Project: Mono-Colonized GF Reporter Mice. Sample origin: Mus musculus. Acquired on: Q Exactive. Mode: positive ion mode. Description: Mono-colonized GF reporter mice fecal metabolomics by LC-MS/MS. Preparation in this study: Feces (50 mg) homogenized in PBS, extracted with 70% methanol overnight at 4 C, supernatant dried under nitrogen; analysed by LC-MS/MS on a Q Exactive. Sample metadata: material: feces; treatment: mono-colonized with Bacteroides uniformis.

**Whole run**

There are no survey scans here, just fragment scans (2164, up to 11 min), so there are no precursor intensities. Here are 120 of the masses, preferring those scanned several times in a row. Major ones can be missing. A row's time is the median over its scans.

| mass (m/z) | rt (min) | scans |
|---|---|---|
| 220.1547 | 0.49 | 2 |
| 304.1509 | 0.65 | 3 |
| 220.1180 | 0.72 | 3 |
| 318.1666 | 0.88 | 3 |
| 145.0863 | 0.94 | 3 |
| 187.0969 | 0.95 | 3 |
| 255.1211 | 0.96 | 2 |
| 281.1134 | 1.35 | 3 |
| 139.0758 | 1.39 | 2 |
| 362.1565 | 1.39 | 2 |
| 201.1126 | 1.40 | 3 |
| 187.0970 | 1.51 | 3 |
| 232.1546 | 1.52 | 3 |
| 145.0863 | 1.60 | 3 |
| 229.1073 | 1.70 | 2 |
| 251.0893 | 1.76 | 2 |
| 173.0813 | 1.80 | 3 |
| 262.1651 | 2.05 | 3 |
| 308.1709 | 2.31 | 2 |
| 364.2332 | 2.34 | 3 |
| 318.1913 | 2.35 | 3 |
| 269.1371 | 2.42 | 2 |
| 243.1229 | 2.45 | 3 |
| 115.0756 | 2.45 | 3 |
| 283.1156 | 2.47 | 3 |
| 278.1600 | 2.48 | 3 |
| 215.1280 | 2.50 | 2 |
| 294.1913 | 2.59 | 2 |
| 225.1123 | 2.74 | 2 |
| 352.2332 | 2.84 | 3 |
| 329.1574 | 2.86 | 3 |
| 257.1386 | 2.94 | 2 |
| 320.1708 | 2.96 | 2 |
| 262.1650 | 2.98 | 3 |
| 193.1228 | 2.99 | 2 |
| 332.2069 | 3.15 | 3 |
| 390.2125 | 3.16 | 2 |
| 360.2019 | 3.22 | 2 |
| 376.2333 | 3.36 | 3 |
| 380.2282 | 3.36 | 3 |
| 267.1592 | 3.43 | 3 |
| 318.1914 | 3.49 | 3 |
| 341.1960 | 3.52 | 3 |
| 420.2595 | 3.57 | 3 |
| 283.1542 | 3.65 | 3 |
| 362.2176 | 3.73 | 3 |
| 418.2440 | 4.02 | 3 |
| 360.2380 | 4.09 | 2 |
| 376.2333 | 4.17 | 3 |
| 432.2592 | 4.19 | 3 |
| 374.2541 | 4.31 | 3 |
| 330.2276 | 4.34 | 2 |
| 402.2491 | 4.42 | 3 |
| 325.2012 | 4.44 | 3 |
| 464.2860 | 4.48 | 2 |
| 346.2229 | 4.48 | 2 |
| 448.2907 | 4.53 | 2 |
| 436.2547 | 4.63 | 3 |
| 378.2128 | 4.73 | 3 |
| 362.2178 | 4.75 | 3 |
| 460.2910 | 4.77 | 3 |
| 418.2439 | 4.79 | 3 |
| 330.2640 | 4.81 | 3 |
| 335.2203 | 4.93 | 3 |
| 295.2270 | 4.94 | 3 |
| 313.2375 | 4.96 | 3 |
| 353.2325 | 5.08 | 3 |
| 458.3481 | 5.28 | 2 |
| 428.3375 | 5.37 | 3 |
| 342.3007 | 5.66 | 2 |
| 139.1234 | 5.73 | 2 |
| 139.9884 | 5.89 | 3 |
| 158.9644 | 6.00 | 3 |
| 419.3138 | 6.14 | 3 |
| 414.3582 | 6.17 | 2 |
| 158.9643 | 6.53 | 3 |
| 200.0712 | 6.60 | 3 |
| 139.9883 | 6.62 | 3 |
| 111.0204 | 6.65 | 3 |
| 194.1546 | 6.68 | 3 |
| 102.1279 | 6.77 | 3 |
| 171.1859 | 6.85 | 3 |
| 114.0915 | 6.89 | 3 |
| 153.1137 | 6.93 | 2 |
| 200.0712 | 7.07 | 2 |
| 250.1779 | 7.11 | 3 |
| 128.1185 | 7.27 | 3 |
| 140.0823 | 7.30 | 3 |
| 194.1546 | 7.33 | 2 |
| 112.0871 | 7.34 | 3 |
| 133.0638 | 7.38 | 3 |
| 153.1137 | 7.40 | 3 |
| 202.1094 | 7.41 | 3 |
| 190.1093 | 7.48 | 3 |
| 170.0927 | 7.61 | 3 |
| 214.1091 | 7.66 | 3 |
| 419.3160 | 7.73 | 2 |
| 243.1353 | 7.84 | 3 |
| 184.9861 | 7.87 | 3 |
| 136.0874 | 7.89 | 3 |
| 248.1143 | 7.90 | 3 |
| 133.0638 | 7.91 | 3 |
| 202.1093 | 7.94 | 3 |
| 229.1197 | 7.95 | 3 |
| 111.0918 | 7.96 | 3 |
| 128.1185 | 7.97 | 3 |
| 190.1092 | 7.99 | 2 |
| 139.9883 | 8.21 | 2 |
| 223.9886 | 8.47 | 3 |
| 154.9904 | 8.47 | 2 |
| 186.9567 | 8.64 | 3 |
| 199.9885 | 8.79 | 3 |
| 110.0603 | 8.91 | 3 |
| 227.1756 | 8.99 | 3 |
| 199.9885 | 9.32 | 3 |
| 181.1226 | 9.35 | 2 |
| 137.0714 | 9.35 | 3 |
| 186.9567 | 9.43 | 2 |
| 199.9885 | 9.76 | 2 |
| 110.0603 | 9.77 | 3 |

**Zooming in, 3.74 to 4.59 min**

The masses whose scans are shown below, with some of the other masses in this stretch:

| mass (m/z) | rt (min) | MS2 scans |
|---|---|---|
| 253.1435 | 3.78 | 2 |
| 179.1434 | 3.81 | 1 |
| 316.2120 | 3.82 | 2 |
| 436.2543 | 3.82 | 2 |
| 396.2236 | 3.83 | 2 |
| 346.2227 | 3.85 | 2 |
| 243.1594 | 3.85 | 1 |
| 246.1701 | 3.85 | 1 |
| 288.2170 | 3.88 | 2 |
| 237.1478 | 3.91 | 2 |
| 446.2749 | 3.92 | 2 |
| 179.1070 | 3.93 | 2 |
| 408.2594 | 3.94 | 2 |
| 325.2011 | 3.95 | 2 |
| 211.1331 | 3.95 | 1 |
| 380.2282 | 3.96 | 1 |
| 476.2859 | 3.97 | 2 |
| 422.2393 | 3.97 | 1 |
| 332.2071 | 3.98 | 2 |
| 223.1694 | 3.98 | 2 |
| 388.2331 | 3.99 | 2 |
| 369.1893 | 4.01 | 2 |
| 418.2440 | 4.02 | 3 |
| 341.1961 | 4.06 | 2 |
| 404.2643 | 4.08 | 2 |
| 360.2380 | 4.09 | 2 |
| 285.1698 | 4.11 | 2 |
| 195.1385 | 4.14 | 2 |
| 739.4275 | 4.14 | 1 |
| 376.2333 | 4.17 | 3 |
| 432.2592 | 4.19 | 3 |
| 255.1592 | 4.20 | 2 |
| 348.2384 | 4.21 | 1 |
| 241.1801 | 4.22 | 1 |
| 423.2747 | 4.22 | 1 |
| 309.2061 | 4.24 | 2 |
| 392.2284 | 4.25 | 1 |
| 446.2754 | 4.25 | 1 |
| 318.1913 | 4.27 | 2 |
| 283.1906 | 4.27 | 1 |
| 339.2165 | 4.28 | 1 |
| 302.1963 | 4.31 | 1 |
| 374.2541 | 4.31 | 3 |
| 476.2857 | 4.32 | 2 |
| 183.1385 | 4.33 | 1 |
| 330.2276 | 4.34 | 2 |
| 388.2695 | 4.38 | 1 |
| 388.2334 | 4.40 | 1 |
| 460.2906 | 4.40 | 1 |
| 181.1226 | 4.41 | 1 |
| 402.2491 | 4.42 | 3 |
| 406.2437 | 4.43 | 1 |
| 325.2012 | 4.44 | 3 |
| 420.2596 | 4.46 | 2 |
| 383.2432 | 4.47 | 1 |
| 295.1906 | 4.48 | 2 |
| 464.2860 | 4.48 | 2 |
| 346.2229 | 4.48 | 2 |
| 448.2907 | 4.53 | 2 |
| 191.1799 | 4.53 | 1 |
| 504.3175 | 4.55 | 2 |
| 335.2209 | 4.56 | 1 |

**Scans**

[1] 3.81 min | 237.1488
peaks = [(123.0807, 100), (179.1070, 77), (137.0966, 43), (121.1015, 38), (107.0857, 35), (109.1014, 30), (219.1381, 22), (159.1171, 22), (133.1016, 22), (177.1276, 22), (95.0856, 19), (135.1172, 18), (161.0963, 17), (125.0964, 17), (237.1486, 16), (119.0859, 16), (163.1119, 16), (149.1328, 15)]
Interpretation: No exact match. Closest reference: Eremofortin B, C=C(C)C1CC2(C)C(=CC1=O)C1OC1C(O)C2C ([M+H]+ 249.1485), shifted by -12.0000 (-C). Ion C14H21O3+, neutral C14H20O3. Treat the relationship as a lead only.
Peak formulas, by exact mass:
  m/z 95.0856 C7H11+
  m/z 107.0857 C8H11+
  m/z 109.1014 C8H13+
  m/z 119.0859 C9H11+
  m/z 125.0964 C8H13O+
  m/z 133.1016 C10H13+
  m/z 135.1172 C10H15+
  m/z 149.1328 C11H17+ (C3H4O3 lost)
  m/z 159.1171 C12H15+ (C2H6O3 lost)
  m/z 161.0963 C11H13O+ (C3H8O2 lost)
  m/z 163.1119 C11H15O+ (C3H6O2 lost)
  m/z 177.1276 C12H17O+ (C2H4O2 lost)
  m/z 179.1070 C11H15O2+ (C3H6O lost)
  m/z 219.1381 C14H19O2+ (H2O lost)
  m/z 237.1486 C14H21O3+ precursor

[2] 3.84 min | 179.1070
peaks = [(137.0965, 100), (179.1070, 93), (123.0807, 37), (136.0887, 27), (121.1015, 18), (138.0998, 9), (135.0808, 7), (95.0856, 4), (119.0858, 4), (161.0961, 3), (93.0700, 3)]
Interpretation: Ion formula C11H15O2+; adduct and structure open.
Peak formulas, by exact mass:
  m/z 95.0856 C7H11+ (C4H4O2 lost)
  m/z 135.0808 C9H11O+ (C2H4O lost)
  m/z 136.0887 C9H12O+•
  m/z 179.1070 C11H15O2+ precursor

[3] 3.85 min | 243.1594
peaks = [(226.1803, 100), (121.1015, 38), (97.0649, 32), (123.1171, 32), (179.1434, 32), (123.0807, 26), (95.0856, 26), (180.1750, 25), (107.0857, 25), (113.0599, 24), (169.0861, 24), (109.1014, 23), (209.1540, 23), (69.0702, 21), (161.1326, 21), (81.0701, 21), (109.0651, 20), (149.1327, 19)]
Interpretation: Likely formula C13H22O4 ([M+H]+, ion C13H23O4+).
Peak formulas, by exact mass:
  m/z 69.0702 C5H9+
  m/z 81.0701 C6H9+
  m/z 95.0856 C7H11+
  m/z 97.0649 C6H9O+
  m/z 107.0857 C8H11+
  m/z 109.0651 C7H9O+
  m/z 109.1014 C8H13+
  m/z 113.0599 C6H9O2+
  m/z 123.1171 C9H15+
  m/z 149.1327 C11H17+ (C2H6O4 lost)
  m/z 161.1326 C12H17+
  m/z 169.0861 C9H13O3+ (C4H10O lost)
  m/z 179.1434 C12H19O+ (CH2O2 + H2O lost)

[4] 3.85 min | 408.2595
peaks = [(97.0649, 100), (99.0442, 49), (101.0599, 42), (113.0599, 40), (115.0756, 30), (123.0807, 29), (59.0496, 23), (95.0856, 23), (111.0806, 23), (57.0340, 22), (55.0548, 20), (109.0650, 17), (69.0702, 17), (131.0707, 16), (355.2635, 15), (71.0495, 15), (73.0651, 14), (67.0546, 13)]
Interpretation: Likely formula C19H34O8 ([M+NH4]+, ion C19H38NO8+).
Peak formulas, by exact mass:
  m/z 55.0548 C4H7+
  m/z 57.0340 C3H5O+
  m/z 59.0496 C3H7O+
  m/z 67.0546 C5H7+
  m/z 69.0702 C5H9+
  m/z 71.0495 C4H7O+
  m/z 73.0651 C4H9O+
  m/z 95.0856 C7H11+
  m/z 97.0649 C6H9O+
  m/z 99.0442 C5H7O2+
  m/z 101.0599 C5H9O2+
  m/z 109.0650 C7H9O+
  m/z 111.0806 C7H11O+
  m/z 113.0599 C6H9O2+
  m/z 115.0756 C6H11O2+
  m/z 131.0707 C6H11O3+

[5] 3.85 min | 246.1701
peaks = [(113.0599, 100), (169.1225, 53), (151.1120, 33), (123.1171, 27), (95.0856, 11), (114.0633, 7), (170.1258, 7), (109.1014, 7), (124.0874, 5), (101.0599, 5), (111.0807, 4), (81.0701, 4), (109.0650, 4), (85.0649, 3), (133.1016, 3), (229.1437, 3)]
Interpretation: Likely formula C12H20O4 ([M+NH4]+, ion C12H24NO4+).
Peak formulas, by exact mass:
  m/z 95.0856 C7H11+
  m/z 101.0599 C5H9O2+
  m/z 109.1014 C8H13+
  m/z 113.0599 C6H9O2+
  m/z 123.1171 C9H15+
  m/z 151.1120 C10H15O+
  m/z 169.1225 C10H17O2+ (C2H7NO2 lost)

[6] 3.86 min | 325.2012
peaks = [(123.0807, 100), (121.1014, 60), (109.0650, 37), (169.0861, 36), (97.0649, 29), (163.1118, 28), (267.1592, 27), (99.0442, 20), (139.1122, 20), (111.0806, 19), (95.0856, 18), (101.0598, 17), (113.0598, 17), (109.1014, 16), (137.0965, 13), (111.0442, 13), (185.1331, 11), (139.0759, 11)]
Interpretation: Ion formula C18H29O5+; adduct and structure open.
Peak formulas, by exact mass:
  m/z 95.0856 C7H11+
  m/z 97.0649 C6H9O+
  m/z 99.0442 C5H7O2+
  m/z 101.0598 C5H9O2+
  m/z 109.0650 C7H9O+
  m/z 109.1014 C8H13+
  m/z 111.0442 C6H7O2+
  m/z 111.0806 C7H11O+
  m/z 113.0598 C6H9O2+
  m/z 139.0759 C8H11O2+
  m/z 139.1122 C9H15O+
  m/z 163.1118 C11H15O+
  m/z 169.0861 C9H13O3+
  m/z 267.1592 C15H23O4+ (C3H6O lost)

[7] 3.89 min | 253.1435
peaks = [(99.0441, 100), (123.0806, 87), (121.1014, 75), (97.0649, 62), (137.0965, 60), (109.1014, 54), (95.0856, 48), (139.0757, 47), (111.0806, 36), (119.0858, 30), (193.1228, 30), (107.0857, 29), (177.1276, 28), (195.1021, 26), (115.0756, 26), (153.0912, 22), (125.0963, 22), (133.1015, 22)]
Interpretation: Ion formula C14H21O4+; adduct and structure open.
Peak formulas, by exact mass:
  m/z 95.0856 C7H11+
  m/z 97.0649 C6H9O+
  m/z 99.0441 C5H7O2+
  m/z 107.0857 C8H11+
  m/z 109.1014 C8H13+
  m/z 111.0806 C7H11O+
  m/z 115.0756 C6H11O2+
  m/z 119.0858 C9H11+
  m/z 125.0963 C8H13O+
  m/z 133.1015 C10H13+
  m/z 139.0757 C8H11O2+
  m/z 153.0912 C9H13O2+
  m/z 177.1276 C12H17O+ (C2H4O3 lost)
  m/z 193.1228 C12H17O2+ (C2H4O2 lost)
  m/z 195.1021 C11H15O3+ (C3H6O lost)

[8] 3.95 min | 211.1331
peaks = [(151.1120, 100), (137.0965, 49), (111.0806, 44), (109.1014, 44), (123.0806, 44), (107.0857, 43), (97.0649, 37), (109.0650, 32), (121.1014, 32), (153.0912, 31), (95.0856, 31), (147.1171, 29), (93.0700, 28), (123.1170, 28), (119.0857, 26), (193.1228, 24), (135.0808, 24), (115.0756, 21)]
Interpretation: Ion formula C12H19O3+; adduct and structure open.
Peak formulas, by exact mass:
  m/z 93.0700 C7H9+
  m/z 95.0856 C7H11+
  m/z 97.0649 C6H9O+
  m/z 107.0857 C8H11+
  m/z 109.0650 C7H9O+
  m/z 109.1014 C8H13+
  m/z 111.0806 C7H11O+
  m/z 115.0756 C6H11O2+ (C6H8O lost)
  m/z 119.0857 C9H11+ (C3H8O3 lost)
  m/z 123.1170 C9H15+ (C3H4O3 lost)
  m/z 135.0808 C9H11O+ (C3H8O2 lost)
  m/z 147.1171 C11H15+ (CH2O2 + H2O lost)
  m/z 151.1120 C10H15O+ (C2H4O2 lost)
  m/z 153.0912 C9H13O2+ (C3H6O lost)
  m/z 193.1228 C12H17O2+ (H2O lost)

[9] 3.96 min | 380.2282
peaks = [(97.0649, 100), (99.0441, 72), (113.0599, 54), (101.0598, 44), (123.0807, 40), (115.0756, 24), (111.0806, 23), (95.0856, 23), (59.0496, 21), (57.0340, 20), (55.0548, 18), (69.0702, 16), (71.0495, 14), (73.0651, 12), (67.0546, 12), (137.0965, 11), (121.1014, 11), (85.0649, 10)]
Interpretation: Likely formula C17H30O8 ([M+NH4]+, ion C17H34NO8+).
Peak formulas, by exact mass:
  m/z 55.0548 C4H7+
  m/z 57.0340 C3H5O+
  m/z 59.0496 C3H7O+
  m/z 67.0546 C5H7+
  m/z 69.0702 C5H9+
  m/z 71.0495 C4H7O+
  m/z 73.0651 C4H9O+
  m/z 85.0649 C5H9O+
  m/z 95.0856 C7H11+
  m/z 97.0649 C6H9O+
  m/z 99.0441 C5H7O2+
  m/z 101.0598 C5H9O2+
  m/z 111.0806 C7H11O+
  m/z 113.0599 C6H9O2+
  m/z 115.0756 C6H11O2+

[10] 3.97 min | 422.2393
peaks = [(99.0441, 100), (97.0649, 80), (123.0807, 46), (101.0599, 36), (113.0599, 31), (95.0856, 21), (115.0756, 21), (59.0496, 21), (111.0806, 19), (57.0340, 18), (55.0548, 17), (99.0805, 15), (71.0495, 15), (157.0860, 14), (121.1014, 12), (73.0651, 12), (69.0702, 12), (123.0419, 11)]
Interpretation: Likely formula C19H32O9 ([M+NH4]+, ion C19H36NO9+).
Peak formulas, by exact mass:
  m/z 55.0548 C4H7+
  m/z 57.0340 C3H5O+
  m/z 59.0496 C3H7O+
  m/z 69.0702 C5H9+
  m/z 71.0495 C4H7O+
  m/z 73.0651 C4H9O+
  m/z 95.0856 C7H11+
  m/z 97.0649 C6H9O+
  m/z 99.0441 C5H7O2+
  m/z 99.0805 C6H11O+
  m/z 101.0599 C5H9O2+
  m/z 111.0806 C7H11O+
  m/z 113.0599 C6H9O2+
  m/z 115.0756 C6H11O2+
  m/z 157.0860 C8H13O3+

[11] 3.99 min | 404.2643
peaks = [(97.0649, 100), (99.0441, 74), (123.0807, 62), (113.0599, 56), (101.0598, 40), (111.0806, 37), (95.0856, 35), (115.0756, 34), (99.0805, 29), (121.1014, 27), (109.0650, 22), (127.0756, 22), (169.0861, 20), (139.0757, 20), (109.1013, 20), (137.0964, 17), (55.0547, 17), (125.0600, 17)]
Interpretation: Likely formula C20H34O7 ([M+NH4]+, ion C20H38NO7+).
Peak formulas, by exact mass:
  m/z 55.0547 C4H7+
  m/z 95.0856 C7H11+
  m/z 97.0649 C6H9O+
  m/z 99.0441 C5H7O2+
  m/z 99.0805 C6H11O+
  m/z 101.0598 C5H9O2+
  m/z 109.0650 C7H9O+
  m/z 109.1013 C8H13+
  m/z 111.0806 C7H11O+
  m/z 113.0599 C6H9O2+
  m/z 115.0756 C6H11O2+
  m/z 125.0600 C7H9O2+
  m/z 127.0756 C7H11O2+
  m/z 139.0757 C8H11O2+
  m/z 169.0861 C9H13O3+

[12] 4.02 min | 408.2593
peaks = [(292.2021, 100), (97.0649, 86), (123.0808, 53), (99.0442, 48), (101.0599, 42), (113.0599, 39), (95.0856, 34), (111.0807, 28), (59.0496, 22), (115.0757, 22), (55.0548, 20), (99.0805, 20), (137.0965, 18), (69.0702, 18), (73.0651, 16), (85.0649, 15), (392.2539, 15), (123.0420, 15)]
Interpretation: Likely formula C19H34O8 ([M+NH4]+, ion C19H38NO8+).
Peak formulas, by exact mass:
  m/z 55.0548 C4H7+
  m/z 59.0496 C3H7O+
  m/z 69.0702 C5H9+
  m/z 73.0651 C4H9O+
  m/z 85.0649 C5H9O+
  m/z 95.0856 C7H11+
  m/z 97.0649 C6H9O+
  m/z 99.0442 C5H7O2+
  m/z 99.0805 C6H11O+
  m/z 101.0599 C5H9O2+
  m/z 111.0807 C7H11O+
  m/z 113.0599 C6H9O2+
  m/z 115.0757 C6H11O2+

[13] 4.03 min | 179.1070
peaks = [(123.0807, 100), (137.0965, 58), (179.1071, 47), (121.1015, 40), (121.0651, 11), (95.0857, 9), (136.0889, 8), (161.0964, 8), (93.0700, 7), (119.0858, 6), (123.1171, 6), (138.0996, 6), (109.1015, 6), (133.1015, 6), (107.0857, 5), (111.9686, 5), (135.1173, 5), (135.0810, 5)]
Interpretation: Ion formula C11H15O2+; adduct and structure open.
Peak formulas, by exact mass:
  m/z 93.0700 C7H9+ (C4H6O2 lost)
  m/z 95.0857 C7H11+ (C4H4O2 lost)
  m/z 107.0857 C8H11+ (C3H4O2 lost)
  m/z 109.1015 C8H13+ (C3H2O2 lost)
  m/z 119.0858 C9H11+ (C2H4O2 lost)
  m/z 121.0651 C8H9O+ (C3H6O lost)
  m/z 123.1171 C9H15+ (C2O2 lost)
  m/z 133.1015 C10H13+ (CH2O2 lost)
  m/z 135.0810 C9H11O+ (C2H4O lost)
  m/z 135.1173 C10H15+ (CO2 lost)
  m/z 161.0964 C11H13O+ (H2O lost)
  m/z 179.1071 C11H15O2+ precursor

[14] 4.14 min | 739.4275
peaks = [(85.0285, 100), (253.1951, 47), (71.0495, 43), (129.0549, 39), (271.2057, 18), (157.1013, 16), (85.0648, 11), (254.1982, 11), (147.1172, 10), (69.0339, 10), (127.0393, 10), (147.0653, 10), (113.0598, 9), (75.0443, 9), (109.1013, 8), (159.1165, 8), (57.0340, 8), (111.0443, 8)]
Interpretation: [M+H]+ of C39H62O13; a weak lead is CC1OC(OC2C(OC3CCC4(C)C(=CCC5C4CCC4(C)C5CC5OC6(CCC(CO)CO6)C(C)C54)C3)OC(CO)C(O)C2O)C(O)C(O)C1O or something close to it.
Peak formulas, by exact mass:
  m/z 57.0340 C3H5O+
  m/z 69.0339 C4H5O+
  m/z 71.0495 C4H7O+
  m/z 75.0443 C3H7O2+
  m/z 85.0285 C4H5O2+
  m/z 85.0648 C5H9O+
  m/z 109.1013 C8H13+
  m/z 111.0443 C6H7O2+
  m/z 113.0598 C6H9O2+
  m/z 127.0393 C6H7O3+
  m/z 129.0549 C6H9O3+
  m/z 147.0653 C6H11O4+
  m/z 147.1172 C11H15+
  m/z 157.1013 C12H13+
  m/z 159.1165 C12H15+
  m/z 253.1951 C19H25+
  m/z 271.2057 C19H27O+

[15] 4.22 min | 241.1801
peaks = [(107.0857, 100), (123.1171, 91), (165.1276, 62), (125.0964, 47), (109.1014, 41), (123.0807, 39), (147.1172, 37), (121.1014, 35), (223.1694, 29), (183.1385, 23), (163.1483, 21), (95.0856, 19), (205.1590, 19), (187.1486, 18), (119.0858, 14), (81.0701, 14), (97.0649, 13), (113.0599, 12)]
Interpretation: Likely formula C14H24O3 ([M+H]+, ion C14H25O3+).
Peak formulas, by exact mass:
  m/z 81.0701 C6H9+
  m/z 95.0856 C7H11+
  m/z 97.0649 C6H9O+
  m/z 107.0857 C8H11+
  m/z 109.1014 C8H13+
  m/z 113.0599 C6H9O2+
  m/z 119.0858 C9H11+
  m/z 123.1171 C9H15+
  m/z 125.0964 C8H13O+
  m/z 147.1172 C11H15+
  m/z 163.1483 C12H19+ (C2H6O3 lost)
  m/z 165.1276 C11H17O+ (C3H8O2 lost)
  m/z 183.1385 C11H19O2+ (C3H6O lost)
  m/z 187.1486 C14H19+ (3 H2O lost)
  m/z 205.1590 C14H21O+ (2 H2O lost)
  m/z 223.1694 C14H23O2+ (H2O lost)

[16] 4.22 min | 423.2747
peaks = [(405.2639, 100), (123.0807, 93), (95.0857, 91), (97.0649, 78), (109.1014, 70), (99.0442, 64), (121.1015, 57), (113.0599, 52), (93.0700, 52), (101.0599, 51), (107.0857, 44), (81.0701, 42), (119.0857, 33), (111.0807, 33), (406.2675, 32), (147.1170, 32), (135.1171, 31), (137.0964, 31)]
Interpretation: Ion formula C24H39O6+; adduct and structure open.
Peak formulas, by exact mass:
  m/z 81.0701 C6H9+
  m/z 93.0700 C7H9+
  m/z 95.0857 C7H11+
  m/z 97.0649 C6H9O+
  m/z 99.0442 C5H7O2+
  m/z 101.0599 C5H9O2+
  m/z 107.0857 C8H11+
  m/z 109.1014 C8H13+
  m/z 111.0807 C7H11O+
  m/z 113.0599 C6H9O2+
  m/z 119.0857 C9H11+
  m/z 135.1171 C10H15+
  m/z 147.1170 C11H15+
  m/z 405.2639 C24H37O5+ (H2O lost)

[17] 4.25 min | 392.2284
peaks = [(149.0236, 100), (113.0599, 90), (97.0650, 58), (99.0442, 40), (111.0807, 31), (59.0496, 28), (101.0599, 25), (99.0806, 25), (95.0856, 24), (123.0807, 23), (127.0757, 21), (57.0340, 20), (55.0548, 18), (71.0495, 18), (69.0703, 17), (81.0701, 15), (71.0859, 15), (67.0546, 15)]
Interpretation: Likely formula C18H30O8 ([M+NH4]+, ion C18H34NO8+).
Peak formulas, by exact mass:
  m/z 55.0548 C4H7+
  m/z 57.0340 C3H5O+
  m/z 59.0496 C3H7O+
  m/z 67.0546 C5H7+
  m/z 69.0703 C5H9+
  m/z 71.0495 C4H7O+
  m/z 71.0859 C5H11+
  m/z 81.0701 C6H9+
  m/z 95.0856 C7H11+
  m/z 97.0650 C6H9O+
  m/z 99.0442 C5H7O2+
  m/z 99.0806 C6H11O+
  m/z 101.0599 C5H9O2+
  m/z 111.0807 C7H11O+
  m/z 113.0599 C6H9O2+
  m/z 127.0757 C7H11O2+
  m/z 149.0236 C8H5O3+

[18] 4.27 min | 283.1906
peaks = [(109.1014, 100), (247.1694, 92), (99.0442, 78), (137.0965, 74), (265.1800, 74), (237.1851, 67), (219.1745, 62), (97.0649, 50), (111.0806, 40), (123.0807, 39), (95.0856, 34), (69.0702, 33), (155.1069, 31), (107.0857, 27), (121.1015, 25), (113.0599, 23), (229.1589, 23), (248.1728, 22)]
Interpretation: Ion formula C16H27O4+; adduct and structure open.
Peak formulas, by exact mass:
  m/z 69.0702 C5H9+
  m/z 95.0856 C7H11+
  m/z 97.0649 C6H9O+
  m/z 99.0442 C5H7O2+
  m/z 107.0857 C8H11+
  m/z 109.1014 C8H13+
  m/z 111.0806 C7H11O+
  m/z 113.0599 C6H9O2+
  m/z 155.1069 C9H15O2+
  m/z 219.1745 C15H23O+ (CH2O2 + H2O lost)
  m/z 229.1589 C16H21O+ (3 H2O lost)
  m/z 237.1851 C15H25O2+ (CH2O2 lost)
  m/z 247.1694 C16H23O2+ (2 H2O lost)
  m/z 265.1800 C16H25O3+ (H2O lost)

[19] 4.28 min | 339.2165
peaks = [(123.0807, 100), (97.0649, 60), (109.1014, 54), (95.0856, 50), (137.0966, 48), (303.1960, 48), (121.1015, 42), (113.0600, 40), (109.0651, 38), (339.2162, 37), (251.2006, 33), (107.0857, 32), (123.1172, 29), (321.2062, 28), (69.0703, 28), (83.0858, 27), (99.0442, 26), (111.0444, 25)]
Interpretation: Tentative composition C19H31O5+. This ion alone may not settle the call.
Peak formulas, by exact mass:
  m/z 69.0703 C5H9+
  m/z 83.0858 C6H11+
  m/z 95.0856 C7H11+
  m/z 97.0649 C6H9O+
  m/z 99.0442 C5H7O2+
  m/z 107.0857 C8H11+
  m/z 109.0651 C7H9O+
  m/z 109.1014 C8H13+
  m/z 111.0444 C6H7O2+
  m/z 113.0600 C6H9O2+
  m/z 123.1172 C9H15+
  m/z 251.2006 C16H27O2+ (C3H4O3 lost)
  m/z 303.1960 C19H27O3+ (2 H2O lost)
  m/z 321.2062 C19H29O4+ (H2O lost)
  m/z 339.2162 C19H31O5+ precursor

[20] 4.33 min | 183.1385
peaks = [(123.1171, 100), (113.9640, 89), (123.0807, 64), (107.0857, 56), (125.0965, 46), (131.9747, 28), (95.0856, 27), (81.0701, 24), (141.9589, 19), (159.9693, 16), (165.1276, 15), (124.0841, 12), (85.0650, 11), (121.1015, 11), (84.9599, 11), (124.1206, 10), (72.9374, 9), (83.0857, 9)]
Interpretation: Likely formula C11H18O2 ([M+H]+, ion C11H19O2+).
Peak formulas, by exact mass:
  m/z 81.0701 C6H9+
  m/z 83.0857 C6H11+
  m/z 85.0650 C5H9O+ (C6H10O lost)
  m/z 95.0856 C7H11+ (C4H8O2 lost)
  m/z 107.0857 C8H11+ (C3H8O2 lost)
  m/z 123.1171 C9H15+ (C2H4O2 lost)
  m/z 125.0965 C8H13O+ (C3H6O lost)
  m/z 165.1276 C11H17O+ (H2O lost)

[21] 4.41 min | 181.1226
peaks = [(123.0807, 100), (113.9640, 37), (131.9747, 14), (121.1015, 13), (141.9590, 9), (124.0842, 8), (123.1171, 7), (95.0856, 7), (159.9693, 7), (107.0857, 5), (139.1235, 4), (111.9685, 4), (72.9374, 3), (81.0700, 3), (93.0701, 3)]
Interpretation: Tentative composition C11H17O2+. The call may need more than this one scan.
Peak formulas, by exact mass:
  m/z 95.0856 C7H11+ (C4H6O2 lost)
  m/z 107.0857 C8H11+ (C3H6O2 lost)
  m/z 123.1171 C9H15+ (C2H2O2 lost)

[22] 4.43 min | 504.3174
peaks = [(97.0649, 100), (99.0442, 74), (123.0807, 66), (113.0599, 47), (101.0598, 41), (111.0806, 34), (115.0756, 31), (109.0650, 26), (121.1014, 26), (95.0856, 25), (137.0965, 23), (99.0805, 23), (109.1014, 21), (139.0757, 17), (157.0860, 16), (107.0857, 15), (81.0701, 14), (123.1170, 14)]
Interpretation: Likely formula C25H42O9 ([M+NH4]+, ion C25H46NO9+).
Peak formulas, by exact mass:
  m/z 81.0701 C6H9+
  m/z 95.0856 C7H11+
  m/z 97.0649 C6H9O+
  m/z 99.0442 C5H7O2+
  m/z 99.0805 C6H11O+
  m/z 101.0598 C5H9O2+
  m/z 107.0857 C8H11+
  m/z 109.0650 C7H9O+
  m/z 109.1014 C8H13+
  m/z 111.0806 C7H11O+
  m/z 113.0599 C6H9O2+
  m/z 115.0756 C6H11O2+
  m/z 123.1170 C9H15+
  m/z 139.0757 C8H11O2+
  m/z 157.0860 C8H13O3+

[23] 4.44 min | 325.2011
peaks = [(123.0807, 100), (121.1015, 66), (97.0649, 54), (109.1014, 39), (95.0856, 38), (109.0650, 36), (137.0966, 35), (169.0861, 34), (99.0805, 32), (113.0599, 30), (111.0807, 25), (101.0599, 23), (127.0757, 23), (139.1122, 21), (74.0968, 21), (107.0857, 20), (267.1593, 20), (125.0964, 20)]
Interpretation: Tentative composition C18H29O5+.
Peak formulas, by exact mass:
  m/z 95.0856 C7H11+
  m/z 97.0649 C6H9O+
  m/z 99.0805 C6H11O+
  m/z 101.0599 C5H9O2+
  m/z 107.0857 C8H11+
  m/z 109.0650 C7H9O+
  m/z 109.1014 C8H13+
  m/z 111.0807 C7H11O+
  m/z 113.0599 C6H9O2+
  m/z 125.0964 C8H13O+
  m/z 127.0757 C7H11O2+
  m/z 139.1122 C9H15O+
  m/z 169.0861 C9H13O3+
  m/z 267.1593 C15H23O4+ (C3H6O lost)

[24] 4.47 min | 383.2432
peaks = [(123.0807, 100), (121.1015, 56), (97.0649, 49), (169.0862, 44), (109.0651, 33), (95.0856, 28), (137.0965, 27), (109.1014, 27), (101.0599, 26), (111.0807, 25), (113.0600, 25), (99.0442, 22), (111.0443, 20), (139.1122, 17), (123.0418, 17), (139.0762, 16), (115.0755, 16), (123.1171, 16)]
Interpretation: Likely formula C21H34O6 ([M+H]+, ion C21H35O6+).
Peak formulas, by exact mass:
  m/z 95.0856 C7H11+
  m/z 97.0649 C6H9O+
  m/z 99.0442 C5H7O2+
  m/z 101.0599 C5H9O2+
  m/z 109.0651 C7H9O+
  m/z 109.1014 C8H13+
  m/z 111.0443 C6H7O2+
  m/z 111.0807 C7H11O+
  m/z 113.0600 C6H9O2+
  m/z 115.0755 C6H11O2+
  m/z 123.1171 C9H15+
  m/z 139.0762 C8H11O2+
  m/z 139.1122 C9H15O+
  m/z 169.0862 C9H13O3+

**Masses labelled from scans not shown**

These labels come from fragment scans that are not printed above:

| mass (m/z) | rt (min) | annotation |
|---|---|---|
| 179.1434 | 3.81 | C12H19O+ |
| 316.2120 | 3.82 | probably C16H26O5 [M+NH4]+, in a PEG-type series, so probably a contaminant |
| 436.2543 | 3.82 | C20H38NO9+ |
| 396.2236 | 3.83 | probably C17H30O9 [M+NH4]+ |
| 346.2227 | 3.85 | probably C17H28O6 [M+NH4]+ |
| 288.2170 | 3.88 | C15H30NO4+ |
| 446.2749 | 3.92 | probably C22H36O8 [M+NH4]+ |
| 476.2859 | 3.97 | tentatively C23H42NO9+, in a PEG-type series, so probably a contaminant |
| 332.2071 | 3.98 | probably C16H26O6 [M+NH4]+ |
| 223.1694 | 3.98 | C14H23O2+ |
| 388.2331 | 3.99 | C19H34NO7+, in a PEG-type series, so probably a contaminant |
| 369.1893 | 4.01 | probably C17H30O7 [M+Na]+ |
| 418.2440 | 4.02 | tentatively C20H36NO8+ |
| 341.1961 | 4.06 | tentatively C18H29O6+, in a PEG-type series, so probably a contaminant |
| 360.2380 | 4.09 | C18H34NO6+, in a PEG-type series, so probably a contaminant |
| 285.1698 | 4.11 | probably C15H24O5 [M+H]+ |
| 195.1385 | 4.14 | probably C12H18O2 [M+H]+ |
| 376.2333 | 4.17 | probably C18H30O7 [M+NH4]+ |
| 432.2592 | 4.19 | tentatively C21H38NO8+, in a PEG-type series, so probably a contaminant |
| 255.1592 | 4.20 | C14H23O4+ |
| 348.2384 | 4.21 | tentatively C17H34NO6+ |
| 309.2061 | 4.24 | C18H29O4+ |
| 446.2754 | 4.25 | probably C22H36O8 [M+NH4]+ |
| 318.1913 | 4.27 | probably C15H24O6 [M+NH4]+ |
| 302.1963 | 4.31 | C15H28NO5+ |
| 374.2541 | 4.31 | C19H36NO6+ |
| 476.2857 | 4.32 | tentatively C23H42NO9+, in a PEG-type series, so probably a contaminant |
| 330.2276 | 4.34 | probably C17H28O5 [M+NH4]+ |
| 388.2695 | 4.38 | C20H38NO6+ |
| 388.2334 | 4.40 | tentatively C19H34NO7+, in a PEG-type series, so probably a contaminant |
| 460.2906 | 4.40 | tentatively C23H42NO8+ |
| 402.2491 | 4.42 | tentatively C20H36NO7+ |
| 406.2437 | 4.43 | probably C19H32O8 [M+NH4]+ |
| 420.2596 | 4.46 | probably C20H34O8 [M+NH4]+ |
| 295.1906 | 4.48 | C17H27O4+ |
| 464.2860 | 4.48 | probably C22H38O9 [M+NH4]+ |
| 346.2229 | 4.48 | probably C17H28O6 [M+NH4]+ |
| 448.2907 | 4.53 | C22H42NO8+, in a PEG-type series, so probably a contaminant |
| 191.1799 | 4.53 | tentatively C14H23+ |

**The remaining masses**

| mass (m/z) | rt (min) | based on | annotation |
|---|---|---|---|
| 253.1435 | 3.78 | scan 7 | C14H21O4+, in a PEG-type series, so probably a contaminant |
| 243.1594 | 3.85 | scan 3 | probably C13H22O4 [M+H]+ |
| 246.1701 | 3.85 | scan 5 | probably C12H20O4 [M+NH4]+ |
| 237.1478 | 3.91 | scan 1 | probably C14H20O3 [M+H]+ |
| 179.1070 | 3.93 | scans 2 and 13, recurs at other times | C11H15O2+ (perhaps background, or a peak's tail) |
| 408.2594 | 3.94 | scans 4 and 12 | probably C19H34O8 [M+NH4]+ |
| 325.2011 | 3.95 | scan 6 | C18H29O5+ |
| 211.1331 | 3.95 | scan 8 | C12H19O3+ |
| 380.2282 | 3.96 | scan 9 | probably C17H30O8 [M+NH4]+ |
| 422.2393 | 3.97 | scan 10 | probably C19H32O9 [M+NH4]+ |
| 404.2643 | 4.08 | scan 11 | probably C20H34O7 [M+NH4]+, in a PEG-type series, so probably a contaminant |
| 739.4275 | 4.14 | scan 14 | tentatively CC1OC(OC2C(OC3CCC4(C)C(=CCC5C4CCC4(C)C5CC5OC6(CCC(CO)CO6)C(C)C54)C3)OC(CO)C(O)C2O)C(O)C(O)C1O or an isomer, C39H62O13 [M+H]+ |
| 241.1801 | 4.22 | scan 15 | probably C14H24O3 [M+H]+ |
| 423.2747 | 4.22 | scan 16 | C24H39O6+ |
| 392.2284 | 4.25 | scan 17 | probably C18H30O8 [M+NH4]+ |
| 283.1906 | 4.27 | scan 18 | C16H27O4+ |
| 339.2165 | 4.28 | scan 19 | tentatively C19H31O5+ |
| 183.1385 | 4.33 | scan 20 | probably C11H18O2 [M+H]+ |
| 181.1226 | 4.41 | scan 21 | tentatively C11H17O2+ |
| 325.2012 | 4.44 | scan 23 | tentatively C18H29O5+ |
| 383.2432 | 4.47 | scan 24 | probably C21H34O6 [M+H]+ |
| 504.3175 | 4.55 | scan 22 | probably C25H42O9 [M+NH4]+ |
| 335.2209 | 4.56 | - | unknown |